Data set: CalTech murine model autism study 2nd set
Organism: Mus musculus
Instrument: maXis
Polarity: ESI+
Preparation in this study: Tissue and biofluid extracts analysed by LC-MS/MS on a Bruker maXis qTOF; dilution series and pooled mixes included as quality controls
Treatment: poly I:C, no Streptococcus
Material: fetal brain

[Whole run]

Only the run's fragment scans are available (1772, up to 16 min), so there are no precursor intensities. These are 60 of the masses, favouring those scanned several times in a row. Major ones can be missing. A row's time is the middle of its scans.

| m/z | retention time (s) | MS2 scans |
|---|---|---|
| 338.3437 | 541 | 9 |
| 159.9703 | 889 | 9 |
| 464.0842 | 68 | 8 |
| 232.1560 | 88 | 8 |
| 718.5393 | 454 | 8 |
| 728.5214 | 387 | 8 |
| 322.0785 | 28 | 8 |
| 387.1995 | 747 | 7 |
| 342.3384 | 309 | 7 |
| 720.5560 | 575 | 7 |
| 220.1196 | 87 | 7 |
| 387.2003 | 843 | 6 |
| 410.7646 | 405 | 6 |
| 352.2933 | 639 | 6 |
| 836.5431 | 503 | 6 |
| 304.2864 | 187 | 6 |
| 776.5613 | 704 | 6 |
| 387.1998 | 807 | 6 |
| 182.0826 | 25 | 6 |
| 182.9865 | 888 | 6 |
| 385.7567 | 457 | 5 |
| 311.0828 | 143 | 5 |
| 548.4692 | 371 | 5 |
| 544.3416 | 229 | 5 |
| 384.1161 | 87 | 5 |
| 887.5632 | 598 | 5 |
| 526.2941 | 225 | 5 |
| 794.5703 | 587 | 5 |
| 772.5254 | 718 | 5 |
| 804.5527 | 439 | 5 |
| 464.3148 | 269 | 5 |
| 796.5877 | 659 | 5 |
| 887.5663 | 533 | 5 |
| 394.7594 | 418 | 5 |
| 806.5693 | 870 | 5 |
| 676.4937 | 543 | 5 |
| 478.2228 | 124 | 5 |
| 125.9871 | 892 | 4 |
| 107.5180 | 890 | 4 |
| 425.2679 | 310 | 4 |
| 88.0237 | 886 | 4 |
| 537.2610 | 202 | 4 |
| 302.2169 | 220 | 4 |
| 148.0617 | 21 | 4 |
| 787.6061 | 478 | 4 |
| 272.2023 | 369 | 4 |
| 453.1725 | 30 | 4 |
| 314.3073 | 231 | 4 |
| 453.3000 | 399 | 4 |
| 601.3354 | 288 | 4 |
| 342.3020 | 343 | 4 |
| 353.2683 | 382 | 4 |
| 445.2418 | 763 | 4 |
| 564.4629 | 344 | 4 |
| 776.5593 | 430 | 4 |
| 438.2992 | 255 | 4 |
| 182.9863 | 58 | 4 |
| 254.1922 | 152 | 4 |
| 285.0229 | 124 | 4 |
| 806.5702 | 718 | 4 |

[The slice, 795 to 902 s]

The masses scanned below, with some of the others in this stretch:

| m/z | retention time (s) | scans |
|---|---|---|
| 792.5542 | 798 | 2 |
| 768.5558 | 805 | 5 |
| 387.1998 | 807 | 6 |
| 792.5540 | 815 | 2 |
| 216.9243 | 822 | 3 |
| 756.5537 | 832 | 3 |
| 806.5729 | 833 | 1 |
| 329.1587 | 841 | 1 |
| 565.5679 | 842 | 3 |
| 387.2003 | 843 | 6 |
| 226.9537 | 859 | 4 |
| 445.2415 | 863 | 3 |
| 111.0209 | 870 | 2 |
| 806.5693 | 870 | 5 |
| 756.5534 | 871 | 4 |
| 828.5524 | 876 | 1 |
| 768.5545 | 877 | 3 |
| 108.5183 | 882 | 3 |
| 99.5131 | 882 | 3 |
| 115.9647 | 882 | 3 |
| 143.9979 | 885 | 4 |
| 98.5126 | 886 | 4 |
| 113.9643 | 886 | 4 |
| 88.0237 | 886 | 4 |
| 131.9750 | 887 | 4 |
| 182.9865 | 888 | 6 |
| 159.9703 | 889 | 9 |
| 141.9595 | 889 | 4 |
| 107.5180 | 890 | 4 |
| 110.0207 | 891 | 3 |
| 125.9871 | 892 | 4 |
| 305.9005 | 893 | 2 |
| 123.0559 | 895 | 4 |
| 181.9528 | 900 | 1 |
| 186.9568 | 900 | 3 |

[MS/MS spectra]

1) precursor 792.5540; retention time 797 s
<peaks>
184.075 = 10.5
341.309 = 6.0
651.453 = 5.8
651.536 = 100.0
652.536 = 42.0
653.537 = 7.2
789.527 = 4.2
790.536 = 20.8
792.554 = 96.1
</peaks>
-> Tentative composition C45H79NO8P+.

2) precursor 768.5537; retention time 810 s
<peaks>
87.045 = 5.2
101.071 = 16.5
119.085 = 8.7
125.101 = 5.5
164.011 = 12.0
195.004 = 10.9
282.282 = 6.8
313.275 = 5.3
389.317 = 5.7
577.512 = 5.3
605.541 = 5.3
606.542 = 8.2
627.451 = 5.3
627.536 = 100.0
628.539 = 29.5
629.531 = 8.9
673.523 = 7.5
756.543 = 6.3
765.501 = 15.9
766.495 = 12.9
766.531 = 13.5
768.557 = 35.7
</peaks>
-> Probably PE 38:4, C43H78NO8P, as [M+H]+.
Annotated peaks:
- 768.557: C43H79NO8P+ (precursor)
- 673.523: C38H74O7P+ loss of C5H5NO
- 629.531: C37H74O5P+
- 627.536: C41H71O4+
- 313.275: C19H37O3+
- 282.282: C18H36NO+
- 195.004: C5H8O6P+
- 164.011: C4H7NO4P+
- 119.085: C9H11+
- 87.045: C4H7O2+

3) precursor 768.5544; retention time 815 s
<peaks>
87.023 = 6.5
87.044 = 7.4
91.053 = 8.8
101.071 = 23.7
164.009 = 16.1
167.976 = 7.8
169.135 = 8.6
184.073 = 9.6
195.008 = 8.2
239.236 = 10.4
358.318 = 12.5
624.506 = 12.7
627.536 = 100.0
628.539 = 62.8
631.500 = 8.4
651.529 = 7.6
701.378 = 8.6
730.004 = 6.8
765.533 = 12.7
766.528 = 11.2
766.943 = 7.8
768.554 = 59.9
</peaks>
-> Composition C43H79NO8P+; not identified further. Class: Glycerophospholipids.
Annotated peaks:
- 768.554: C43H79NO8P+ (precursor)
- 627.536: C41H71O4+
- 239.236: C16H31O+
- 184.073: C5H15NO4P+
- 91.053: C7H7+
- 87.044: C4H7O2+

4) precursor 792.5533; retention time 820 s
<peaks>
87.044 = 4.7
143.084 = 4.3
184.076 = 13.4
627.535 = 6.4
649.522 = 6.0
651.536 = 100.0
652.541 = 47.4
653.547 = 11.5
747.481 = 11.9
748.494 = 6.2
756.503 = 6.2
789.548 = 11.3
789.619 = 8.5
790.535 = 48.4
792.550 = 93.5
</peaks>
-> Composition C45H79NO8P+; not identified further.

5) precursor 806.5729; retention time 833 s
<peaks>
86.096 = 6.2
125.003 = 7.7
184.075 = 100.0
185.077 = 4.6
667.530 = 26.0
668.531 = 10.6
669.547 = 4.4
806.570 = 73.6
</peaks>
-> Ion C46H81NO8P+, likely [M+H]+ of C46H80NO8P; structure open.
Annotated peaks:
- 806.570: C46H81NO8P+ (precursor)
- 184.075: C5H15NO4P+
- 86.096: C5H12N+

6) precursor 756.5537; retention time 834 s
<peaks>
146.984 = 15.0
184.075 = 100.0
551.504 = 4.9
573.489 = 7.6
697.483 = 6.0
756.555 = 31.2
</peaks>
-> Ion C42H79NO8P+, likely [M+H]+ of C42H78NO8P; structure open.
Annotated peaks:
- 756.555: C42H79NO8P+ (precursor)
- 697.483: C39H70O8P+ loss of C3H9N
- 146.984: C4H4O4P+

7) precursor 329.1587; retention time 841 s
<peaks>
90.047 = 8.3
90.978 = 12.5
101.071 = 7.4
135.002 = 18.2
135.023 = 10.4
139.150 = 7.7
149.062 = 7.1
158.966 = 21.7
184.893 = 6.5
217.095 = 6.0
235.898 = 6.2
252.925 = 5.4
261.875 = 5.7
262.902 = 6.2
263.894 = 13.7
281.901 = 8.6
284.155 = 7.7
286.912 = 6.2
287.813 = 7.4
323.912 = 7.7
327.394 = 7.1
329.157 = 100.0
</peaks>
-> Fragments with one fitting formula: 139.150 C10H19+, 101.071 C4H9N2O+. No formula scored well. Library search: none.

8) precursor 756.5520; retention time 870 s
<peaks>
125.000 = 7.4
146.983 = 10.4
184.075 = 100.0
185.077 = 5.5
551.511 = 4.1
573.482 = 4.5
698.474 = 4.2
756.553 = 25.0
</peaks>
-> Ion C42H79NO8P+, likely [M+H]+ of C42H78NO8P; structure open. Class: Glycerophospholipids. A better scan would help confirm this.
Annotated peaks:
- 756.553: C42H79NO8P+ (precursor)
- 698.474: C38H69NO8P+ loss of C4H10
- 551.511: C35H67O4+
- 146.983: C4H4O4P+
- 125.000: C2H6O4P+

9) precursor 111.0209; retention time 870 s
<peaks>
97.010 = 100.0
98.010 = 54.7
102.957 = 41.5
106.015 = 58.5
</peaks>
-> Tentative composition C2H8O3P+.

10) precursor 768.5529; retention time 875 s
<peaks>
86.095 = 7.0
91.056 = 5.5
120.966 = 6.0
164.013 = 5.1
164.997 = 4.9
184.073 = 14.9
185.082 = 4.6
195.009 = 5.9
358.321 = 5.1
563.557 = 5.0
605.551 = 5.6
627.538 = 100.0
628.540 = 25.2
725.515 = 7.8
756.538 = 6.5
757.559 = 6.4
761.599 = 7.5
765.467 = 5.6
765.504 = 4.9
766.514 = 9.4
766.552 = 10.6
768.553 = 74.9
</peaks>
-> Tentative composition C43H79NO8P+.
Annotated peaks:
- 768.553: C43H79NO8P+ (precursor)
- 725.515: C41H74O8P+ loss of C2H5N
- 627.538: C41H71O4+
- 563.557: C41H71+
- 185.082: C9H13O4+
- 184.073: C5H15NO4P+
- 164.997: C4H6O5P+
- 91.056: C7H7+
- 86.095: C5H12N+

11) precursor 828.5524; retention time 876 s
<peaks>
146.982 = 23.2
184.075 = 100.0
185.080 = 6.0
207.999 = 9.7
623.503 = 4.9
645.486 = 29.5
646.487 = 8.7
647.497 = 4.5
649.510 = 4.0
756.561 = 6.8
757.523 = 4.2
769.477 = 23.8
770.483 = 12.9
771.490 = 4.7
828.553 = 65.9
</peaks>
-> Tentative composition C46H80NNaO8P+. Class: Glycerophospholipids.
Annotated peaks:
- 828.553: C46H80NNaO8P+ (precursor)
- 771.490: C43H73NaO8P+ loss of C3H7N
- 770.483: C42H70NNaO8P+ loss of C4H10
- 769.477: C43H71NaO8P+ loss of C3H9N
- 146.982: C2H5NaO4P+

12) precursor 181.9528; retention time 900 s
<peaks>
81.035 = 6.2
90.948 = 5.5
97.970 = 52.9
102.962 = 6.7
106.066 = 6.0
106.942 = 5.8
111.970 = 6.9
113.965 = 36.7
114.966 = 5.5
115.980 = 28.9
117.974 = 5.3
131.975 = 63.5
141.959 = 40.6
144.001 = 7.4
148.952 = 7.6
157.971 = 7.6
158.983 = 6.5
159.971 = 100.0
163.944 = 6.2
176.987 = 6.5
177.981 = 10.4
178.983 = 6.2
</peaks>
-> Likely inorganic or metal-containing ion.

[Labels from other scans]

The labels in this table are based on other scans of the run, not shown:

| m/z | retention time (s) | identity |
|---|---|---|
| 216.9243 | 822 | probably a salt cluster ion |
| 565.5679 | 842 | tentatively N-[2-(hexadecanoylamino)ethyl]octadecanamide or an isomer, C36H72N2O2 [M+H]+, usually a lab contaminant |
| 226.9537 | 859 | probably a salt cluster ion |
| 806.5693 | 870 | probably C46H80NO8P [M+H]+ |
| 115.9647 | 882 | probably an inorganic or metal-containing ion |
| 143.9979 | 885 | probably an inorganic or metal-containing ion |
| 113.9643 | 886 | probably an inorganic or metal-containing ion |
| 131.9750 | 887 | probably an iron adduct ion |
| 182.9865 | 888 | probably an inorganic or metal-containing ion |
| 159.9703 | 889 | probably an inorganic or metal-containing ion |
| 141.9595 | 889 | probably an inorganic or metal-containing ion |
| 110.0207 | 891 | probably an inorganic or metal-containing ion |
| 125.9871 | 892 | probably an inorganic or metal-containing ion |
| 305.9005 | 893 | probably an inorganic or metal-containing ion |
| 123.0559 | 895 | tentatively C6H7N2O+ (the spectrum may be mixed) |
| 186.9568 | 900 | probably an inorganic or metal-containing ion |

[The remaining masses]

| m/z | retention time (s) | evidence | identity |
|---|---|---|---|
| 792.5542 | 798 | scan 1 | tentatively C45H79NO8P+ |
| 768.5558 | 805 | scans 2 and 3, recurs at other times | likely PE 38:4, C43H78NO8P [M+H]+ (perhaps background, or a peak's tail) |
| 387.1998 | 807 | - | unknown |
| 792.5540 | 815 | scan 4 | probably C45H79NO8P+ |
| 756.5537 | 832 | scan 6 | probably C42H78NO8P [M+H]+ |
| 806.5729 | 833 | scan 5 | probably C46H80NO8P [M+H]+ |
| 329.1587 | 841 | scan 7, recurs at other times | unknown (perhaps background, or a peak's tail) |
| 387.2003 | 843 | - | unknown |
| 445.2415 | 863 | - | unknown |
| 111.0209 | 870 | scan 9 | tentatively C2H8O3P+ |
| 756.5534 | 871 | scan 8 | probably C42H78NO8P [M+H]+ |
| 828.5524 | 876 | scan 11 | tentatively C46H80NNaO8P+ |
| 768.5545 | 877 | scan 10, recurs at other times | tentatively C43H79NO8P+ (perhaps background, or a peak's tail) |
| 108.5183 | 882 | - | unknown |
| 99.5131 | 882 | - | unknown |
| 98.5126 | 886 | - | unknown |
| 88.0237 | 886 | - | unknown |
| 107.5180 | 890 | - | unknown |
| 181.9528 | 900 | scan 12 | probably an inorganic or metal-containing ion |